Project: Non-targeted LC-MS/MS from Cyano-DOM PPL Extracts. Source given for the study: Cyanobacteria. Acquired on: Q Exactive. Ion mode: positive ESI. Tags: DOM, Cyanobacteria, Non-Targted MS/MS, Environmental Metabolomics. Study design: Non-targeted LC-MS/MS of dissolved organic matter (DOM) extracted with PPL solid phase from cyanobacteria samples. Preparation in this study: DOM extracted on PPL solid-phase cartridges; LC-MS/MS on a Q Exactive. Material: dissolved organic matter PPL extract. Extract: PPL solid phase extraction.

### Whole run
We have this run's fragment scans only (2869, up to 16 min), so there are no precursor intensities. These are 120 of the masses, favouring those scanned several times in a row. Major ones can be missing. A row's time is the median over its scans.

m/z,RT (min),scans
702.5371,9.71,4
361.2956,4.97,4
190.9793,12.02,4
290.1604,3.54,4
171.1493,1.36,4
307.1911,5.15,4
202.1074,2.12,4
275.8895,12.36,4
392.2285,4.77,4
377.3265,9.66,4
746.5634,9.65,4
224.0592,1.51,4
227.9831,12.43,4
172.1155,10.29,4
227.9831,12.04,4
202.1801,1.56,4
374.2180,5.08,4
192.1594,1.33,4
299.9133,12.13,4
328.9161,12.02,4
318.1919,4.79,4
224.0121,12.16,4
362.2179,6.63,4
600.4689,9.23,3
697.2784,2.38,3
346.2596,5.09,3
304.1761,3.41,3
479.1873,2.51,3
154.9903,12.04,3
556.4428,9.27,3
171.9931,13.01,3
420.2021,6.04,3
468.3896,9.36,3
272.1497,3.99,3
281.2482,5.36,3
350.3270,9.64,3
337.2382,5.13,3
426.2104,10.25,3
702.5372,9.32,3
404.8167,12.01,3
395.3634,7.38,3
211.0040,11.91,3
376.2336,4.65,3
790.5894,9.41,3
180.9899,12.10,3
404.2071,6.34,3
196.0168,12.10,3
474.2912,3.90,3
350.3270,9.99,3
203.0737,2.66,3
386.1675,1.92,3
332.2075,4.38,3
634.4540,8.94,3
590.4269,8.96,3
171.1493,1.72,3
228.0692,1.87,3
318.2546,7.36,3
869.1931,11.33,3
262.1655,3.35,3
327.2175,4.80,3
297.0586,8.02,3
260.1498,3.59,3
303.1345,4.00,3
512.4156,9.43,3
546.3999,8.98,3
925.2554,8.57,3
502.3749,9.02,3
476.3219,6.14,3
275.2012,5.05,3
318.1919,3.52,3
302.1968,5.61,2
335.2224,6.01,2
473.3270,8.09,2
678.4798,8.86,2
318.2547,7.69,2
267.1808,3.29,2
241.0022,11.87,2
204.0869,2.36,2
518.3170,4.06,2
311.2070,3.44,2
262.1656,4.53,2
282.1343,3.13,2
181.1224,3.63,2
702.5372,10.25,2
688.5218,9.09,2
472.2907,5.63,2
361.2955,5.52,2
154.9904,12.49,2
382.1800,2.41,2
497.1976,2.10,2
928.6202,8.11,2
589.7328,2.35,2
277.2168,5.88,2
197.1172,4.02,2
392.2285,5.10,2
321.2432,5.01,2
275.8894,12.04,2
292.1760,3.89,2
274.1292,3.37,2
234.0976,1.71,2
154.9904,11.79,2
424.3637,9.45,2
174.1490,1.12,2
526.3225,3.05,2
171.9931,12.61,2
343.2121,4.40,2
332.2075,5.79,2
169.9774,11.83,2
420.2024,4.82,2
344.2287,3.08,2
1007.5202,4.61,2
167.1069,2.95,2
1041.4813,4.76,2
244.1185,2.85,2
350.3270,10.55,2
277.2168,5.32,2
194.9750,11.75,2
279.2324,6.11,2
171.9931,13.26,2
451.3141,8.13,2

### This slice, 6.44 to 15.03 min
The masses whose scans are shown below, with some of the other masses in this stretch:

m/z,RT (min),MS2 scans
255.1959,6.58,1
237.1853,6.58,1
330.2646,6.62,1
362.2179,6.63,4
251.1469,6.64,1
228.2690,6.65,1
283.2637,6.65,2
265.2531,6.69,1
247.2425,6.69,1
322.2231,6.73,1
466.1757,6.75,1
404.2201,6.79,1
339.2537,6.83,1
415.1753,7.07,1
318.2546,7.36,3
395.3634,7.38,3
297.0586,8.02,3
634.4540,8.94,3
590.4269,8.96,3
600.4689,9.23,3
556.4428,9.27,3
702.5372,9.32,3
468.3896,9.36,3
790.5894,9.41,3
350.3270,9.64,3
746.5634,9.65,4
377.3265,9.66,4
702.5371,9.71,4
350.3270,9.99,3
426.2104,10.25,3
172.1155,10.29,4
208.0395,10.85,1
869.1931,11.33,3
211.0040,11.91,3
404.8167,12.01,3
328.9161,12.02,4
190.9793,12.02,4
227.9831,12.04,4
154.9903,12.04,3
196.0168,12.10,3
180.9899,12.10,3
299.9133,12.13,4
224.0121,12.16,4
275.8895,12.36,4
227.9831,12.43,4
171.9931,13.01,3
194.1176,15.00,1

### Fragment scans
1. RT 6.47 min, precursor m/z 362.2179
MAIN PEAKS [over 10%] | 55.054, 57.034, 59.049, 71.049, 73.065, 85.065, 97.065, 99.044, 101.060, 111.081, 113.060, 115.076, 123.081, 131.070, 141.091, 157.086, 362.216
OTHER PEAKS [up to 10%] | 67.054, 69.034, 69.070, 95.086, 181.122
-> C17H32NO7+; most likely C17H28O7 as [M+NH4]+. No structure assigned. Estimated probability 0.84.
Peak assignments:
55.054 C4H7+
57.034 C3H5O+
59.049 C3H7O+
67.054 C5H7+
69.034 C4H5O+
69.070 C5H9+
71.049 C4H7O+
73.065 C4H9O+
85.065 C5H9O+
95.086 C7H11+
97.065 C6H9O+
99.044 C5H7O2+
101.060 C5H9O2+
111.081 C7H11O+
113.060 C6H9O2+
115.076 C6H11O2+
123.081 C8H11O+
131.070 C6H11O3+
141.091 C8H13O2+
157.086 C8H13O3+
181.122 C11H17O2+
362.216 precursor

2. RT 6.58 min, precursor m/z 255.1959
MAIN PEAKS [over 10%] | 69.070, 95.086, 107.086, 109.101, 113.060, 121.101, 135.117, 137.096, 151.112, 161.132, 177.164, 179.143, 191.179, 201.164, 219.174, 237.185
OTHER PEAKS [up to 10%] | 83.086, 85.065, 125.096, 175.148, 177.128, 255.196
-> Ion formula C15H27O3+; adduct and structure open. Estimated probability 1.00.
Peak assignments:
69.070 C5H9+
83.086 C6H11+
85.065 C5H9O+
95.086 C7H11+
107.086 C8H11+
109.101 C8H13+
113.060 C6H9O2+
121.101 C9H13+
125.096 C8H13O+
135.117 C10H15+
137.096 C9H13O+
151.112 C10H15O+
161.132 C12H17+
175.148 C13H19+
177.128 C12H17O+
177.164 C13H21+
179.143 C12H19O+
191.179 C14H23+
201.164 C15H21+
219.174 C15H23O+
237.185 C15H25O2+
255.196 precursor

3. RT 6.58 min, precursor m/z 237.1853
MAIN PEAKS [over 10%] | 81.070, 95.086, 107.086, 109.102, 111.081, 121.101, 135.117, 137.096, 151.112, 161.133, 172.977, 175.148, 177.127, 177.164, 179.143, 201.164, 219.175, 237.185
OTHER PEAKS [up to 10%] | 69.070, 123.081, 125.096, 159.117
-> Ion formula C15H25O2+; adduct and structure open. Estimated probability 1.00. Class: Prenol lipids.
Peak assignments:
69.070 C5H9+
81.070 C6H9+
95.086 C7H11+
107.086 C8H11+
109.102 C8H13+
111.081 C7H11O+
121.101 C9H13+
123.081 C8H11O+
125.096 C8H13O+
135.117 C10H15+
137.096 C9H13O+
151.112 C10H15O+
159.117 C12H15+
161.133 C12H17+
175.148 C13H19+
177.127 C12H17O+
177.164 C13H21+
179.143 C12H19O+
201.164 C15H21+
219.175 C15H23O+
237.185 precursor

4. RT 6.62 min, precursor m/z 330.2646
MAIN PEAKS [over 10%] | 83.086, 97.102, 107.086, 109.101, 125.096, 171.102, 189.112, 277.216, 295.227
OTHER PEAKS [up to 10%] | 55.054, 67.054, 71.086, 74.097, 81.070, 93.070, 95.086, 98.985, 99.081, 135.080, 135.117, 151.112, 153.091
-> C18H36NO4+; most likely C18H32O4 as [M+NH4]+. No structure assigned. Estimated probability 0.97. Class: Fatty Acyls.
Peak assignments:
55.054 C4H7+
67.054 C5H7+
71.086 C5H11+
81.070 C6H9+
83.086 C6H11+
93.070 C7H9+
95.086 C7H11+
97.102 C7H13+
99.081 C6H11O+
107.086 C8H11+
109.101 C8H13+
125.096 C8H13O+
135.080 C9H11O+
135.117 C10H15+
151.112 C10H15O+
153.091 C9H13O2+
171.102 C9H15O3+
189.112 C9H17O4+
277.216 C18H29O2+
295.227 C18H31O3+

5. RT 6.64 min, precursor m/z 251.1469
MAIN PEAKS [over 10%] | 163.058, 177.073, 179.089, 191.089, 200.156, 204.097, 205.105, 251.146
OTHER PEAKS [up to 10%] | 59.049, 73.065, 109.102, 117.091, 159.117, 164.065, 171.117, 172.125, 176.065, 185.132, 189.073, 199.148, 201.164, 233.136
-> Best ion formula, uncertain: C15H23OS+. Estimated probability 0.87.
Peak assignments:
59.049 C3H7O+
73.065 C4H9O+
109.102 C8H13+
159.117 C12H15+
163.058 C10H11S+
164.065 C10H12S+•
171.117 C13H15+
177.073 C11H13S+
179.089 C11H15S+
185.132 C14H17+
189.073 C12H13S+
191.089 C12H15S+
199.148 C15H19+
200.156 C15H20+•
201.164 C15H21+
204.097 C13H16S+•
205.105 C13H17S+
233.136 C15H21S+
251.146 precursor

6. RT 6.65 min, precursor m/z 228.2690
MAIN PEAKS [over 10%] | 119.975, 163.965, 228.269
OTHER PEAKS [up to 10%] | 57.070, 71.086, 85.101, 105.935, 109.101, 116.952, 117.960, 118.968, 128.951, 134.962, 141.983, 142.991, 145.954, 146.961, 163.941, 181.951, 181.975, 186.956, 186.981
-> Best ion formula, uncertain: C15H34N+. This scan alone may not settle the call.

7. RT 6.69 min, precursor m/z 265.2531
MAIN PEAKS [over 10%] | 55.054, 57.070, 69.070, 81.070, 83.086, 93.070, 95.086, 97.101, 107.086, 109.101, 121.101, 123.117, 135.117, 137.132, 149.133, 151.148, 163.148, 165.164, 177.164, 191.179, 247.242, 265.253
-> Ion formula C18H33O+; adduct and structure open. Estimated probability 1.00. Class: Fatty Acyls.
Peak assignments:
55.054 C4H7+
57.070 C4H9+
69.070 C5H9+
81.070 C6H9+
83.086 C6H11+
93.070 C7H9+
95.086 C7H11+
97.101 C7H13+
107.086 C8H11+
109.101 C8H13+
121.101 C9H13+
123.117 C9H15+
135.117 C10H15+
137.132 C10H17+
149.133 C11H17+
151.148 C11H19+
163.148 C12H19+
165.164 C12H21+
177.164 C13H21+
191.179 C14H23+
247.242 C18H31+
265.253 precursor

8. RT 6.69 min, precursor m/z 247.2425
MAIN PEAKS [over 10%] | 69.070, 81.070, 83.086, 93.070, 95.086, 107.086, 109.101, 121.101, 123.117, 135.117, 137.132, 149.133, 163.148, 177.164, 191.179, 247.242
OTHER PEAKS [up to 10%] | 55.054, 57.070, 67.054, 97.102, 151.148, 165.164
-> Ion formula C18H31+; adduct and structure open. Estimated probability 1.00.
Peak assignments:
55.054 C4H7+
57.070 C4H9+
67.054 C5H7+
69.070 C5H9+
81.070 C6H9+
83.086 C6H11+
93.070 C7H9+
95.086 C7H11+
97.102 C7H13+
107.086 C8H11+
109.101 C8H13+
121.101 C9H13+
123.117 C9H15+
135.117 C10H15+
137.132 C10H17+
149.133 C11H17+
151.148 C11H19+
163.148 C12H19+
165.164 C12H21+
177.164 C13H21+
191.179 C14H23+
247.242 precursor

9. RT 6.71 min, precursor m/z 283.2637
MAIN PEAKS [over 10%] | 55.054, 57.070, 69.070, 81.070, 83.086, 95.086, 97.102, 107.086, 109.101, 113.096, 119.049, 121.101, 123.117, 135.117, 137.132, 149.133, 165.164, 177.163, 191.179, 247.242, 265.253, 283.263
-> C18H34O2, seen as [M+H]+: FA 18:1. Double-bond position and branching are not determined. Compound class: fatty acid.
Peak assignments:
55.054 C4H7+
57.070 C4H9+
69.070 C5H9+
81.070 C6H9+
83.086 C6H11+
95.086 C7H11+
97.102 C7H13+
107.086 C8H11+
109.101 C8H13+
113.096 C7H13O+
121.101 C9H13+
123.117 C9H15+
135.117 C10H15+
137.132 C10H17+
149.133 C11H17+
247.242 C18H31+
265.253 C18H33O+
283.263 precursor

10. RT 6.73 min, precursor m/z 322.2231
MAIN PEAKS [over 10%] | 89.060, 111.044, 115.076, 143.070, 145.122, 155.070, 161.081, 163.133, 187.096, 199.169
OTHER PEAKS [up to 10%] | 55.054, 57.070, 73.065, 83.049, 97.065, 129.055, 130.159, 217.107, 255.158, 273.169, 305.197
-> Ion formula C15H32NO6+; adduct and structure open. Estimated probability 1.00.
Peak assignments:
55.054 C4H7+
57.070 C4H9+
89.060 C4H9O2+
97.065 C6H9O+
111.044 C6H7O2+
115.076 C6H11O2+
129.055 C6H9O3+
143.070 C7H11O3+
145.122 C8H17O2+
155.070 C8H11O3+
161.081 C7H13O4+
163.133 C8H19O3+
199.169 C12H23O2+
305.197 C15H29O6+

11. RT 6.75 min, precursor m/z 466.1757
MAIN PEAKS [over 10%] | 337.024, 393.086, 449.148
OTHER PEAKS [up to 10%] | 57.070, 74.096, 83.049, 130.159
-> Neutral losses: NH3 to 449.148. Fragments with one fitting formula: 83.049 C5H7O+, 57.070 C4H9+. Candidate ion formulas, none certain: C19H34NO8P2+ 0.28.

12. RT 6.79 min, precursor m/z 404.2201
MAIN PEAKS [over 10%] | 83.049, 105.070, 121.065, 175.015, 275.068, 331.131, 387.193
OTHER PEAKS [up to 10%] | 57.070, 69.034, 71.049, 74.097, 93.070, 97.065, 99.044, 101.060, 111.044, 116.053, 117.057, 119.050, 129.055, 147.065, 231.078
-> Neutral losses: NH3 to 387.193. Fragments with one fitting formula: 121.065 C8H9O+, 105.070 C8H9+, 101.060 C5H9O2+, 83.049 C5H7O+, 74.097 C4H12N+, 69.034 C4H5O+. Candidate ion formulas, none certain: C19H35NO6P+ 0.27.

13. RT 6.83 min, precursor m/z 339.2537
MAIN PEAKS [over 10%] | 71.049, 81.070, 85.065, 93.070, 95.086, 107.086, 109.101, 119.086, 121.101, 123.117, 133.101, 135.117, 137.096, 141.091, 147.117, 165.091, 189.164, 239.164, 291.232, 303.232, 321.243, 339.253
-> C20H35O4+; most likely C20H34O4 as [M+H]+. No structure assigned. Estimated probability 0.75.
Peak assignments:
71.049 C4H7O+
81.070 C6H9+
85.065 C5H9O+
93.070 C7H9+
95.086 C7H11+
107.086 C8H11+
109.101 C8H13+
119.086 C9H11+
121.101 C9H13+
123.117 C9H15+
133.101 C10H13+
135.117 C10H15+
137.096 C9H13O+
141.091 C8H13O2+
147.117 C11H15+
165.091 C10H13O2+
189.164 C14H21+
239.164 C14H23O3+
291.232 C19H31O2+
303.232 C20H31O2+
321.243 C20H33O3+
339.253 precursor

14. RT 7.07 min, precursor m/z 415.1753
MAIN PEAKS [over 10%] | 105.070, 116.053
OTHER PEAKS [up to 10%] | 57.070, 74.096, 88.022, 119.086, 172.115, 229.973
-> Fragments with one fitting formula: 119.086 C9H11+, 105.070 C8H9+.

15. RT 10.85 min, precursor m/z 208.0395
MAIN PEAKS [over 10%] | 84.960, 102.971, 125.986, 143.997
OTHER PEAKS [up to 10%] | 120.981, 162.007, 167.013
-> Probably not a sample metabolite as such: calcium adduct ion, CaC7H10N3O2+. Estimated probability 0.80.

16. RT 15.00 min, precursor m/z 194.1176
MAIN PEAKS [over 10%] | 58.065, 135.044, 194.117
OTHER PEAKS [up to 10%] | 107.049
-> Tentatively (4-carboxyphenyl)methyl-trimethylazanium, C[N+](C)(C)Cc1ccc(C(=O)O)cc1 or a related isomer (C11H16NO2, [M]+). Estimated probability 0.52.
Structure candidates for C11H16NO2 [M]+, most likely first:
(4-carboxyphenyl)methyl-trimethylazanium, C[N+](C)(C)Cc1ccc(C(=O)O)cc1 0.48
(3-carboxyphenyl)methyl-trimethylazanium, C[N+](C)(C)Cc1cccc(C(=O)O)c1 0.06
other 0.46
Peak assignments:
58.065 C3H8N+
107.049 C7H7O+
135.044 C8H7O2+
194.117 precursor

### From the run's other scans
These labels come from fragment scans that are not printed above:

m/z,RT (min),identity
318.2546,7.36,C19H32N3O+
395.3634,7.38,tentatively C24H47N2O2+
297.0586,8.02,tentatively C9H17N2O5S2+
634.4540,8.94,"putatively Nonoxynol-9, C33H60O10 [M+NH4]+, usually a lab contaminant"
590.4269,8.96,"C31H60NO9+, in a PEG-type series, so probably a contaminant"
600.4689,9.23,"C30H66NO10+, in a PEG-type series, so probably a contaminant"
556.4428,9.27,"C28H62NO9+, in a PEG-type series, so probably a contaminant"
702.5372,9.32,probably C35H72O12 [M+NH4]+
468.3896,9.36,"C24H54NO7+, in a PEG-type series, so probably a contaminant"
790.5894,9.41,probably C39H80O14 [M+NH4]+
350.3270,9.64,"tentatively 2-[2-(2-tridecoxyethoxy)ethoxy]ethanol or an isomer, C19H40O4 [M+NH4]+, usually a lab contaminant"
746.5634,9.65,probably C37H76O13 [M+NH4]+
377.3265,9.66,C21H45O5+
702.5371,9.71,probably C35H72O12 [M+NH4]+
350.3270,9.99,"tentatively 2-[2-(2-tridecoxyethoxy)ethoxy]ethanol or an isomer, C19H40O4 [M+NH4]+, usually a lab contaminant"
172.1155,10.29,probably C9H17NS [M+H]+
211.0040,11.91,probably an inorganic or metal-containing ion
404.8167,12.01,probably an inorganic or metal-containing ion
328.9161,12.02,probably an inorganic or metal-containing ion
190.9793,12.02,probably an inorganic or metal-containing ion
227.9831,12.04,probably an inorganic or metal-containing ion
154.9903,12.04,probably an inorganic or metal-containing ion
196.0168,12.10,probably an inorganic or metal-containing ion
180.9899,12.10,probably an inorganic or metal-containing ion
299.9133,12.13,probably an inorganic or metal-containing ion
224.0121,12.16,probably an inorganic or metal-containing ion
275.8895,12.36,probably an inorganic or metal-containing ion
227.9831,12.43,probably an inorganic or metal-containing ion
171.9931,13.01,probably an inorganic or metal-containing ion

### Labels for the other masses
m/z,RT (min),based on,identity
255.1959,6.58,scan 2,C15H27O3+
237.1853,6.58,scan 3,C15H25O2+
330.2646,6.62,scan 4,probably C18H32O4 [M+NH4]+
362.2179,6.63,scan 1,probably C17H28O7 [M+NH4]+
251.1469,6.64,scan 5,tentatively C15H23OS+
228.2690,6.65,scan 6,tentatively C15H34N+
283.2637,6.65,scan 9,"putatively FA 18:1, C18H34O2 [M+H]+"
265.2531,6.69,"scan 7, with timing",probably [M+H-H2O]+ of the molecule that gives 283.2637 (putatively FA 18:1)
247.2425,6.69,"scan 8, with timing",probably [M+H-2H2O]+ of the molecule that gives 283.2637 (putatively FA 18:1)
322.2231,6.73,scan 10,C15H32NO6+
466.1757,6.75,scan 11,unknown
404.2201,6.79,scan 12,unknown
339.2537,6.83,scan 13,probably C20H34O4 [M+H]+
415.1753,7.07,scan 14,unknown
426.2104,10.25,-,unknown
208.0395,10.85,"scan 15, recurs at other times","probably a calcium adduct ion (perhaps background, or a peak's tail)"
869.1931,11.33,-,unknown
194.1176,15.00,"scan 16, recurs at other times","tentatively (4-carboxyphenyl)methyl-trimethylazanium or an isomer, C11H16NO2 [M]+, usually a lab contaminant (perhaps background, or a peak's tail)"

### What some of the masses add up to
- At 6.65 min, 3 masses probably come from one molecule, putatively FA 18:1 (C18H34O2): 283.2637 [M+H]+, 265.2531 [M+H-H2O]+ and 247.2425 [M+H-2H2O]+.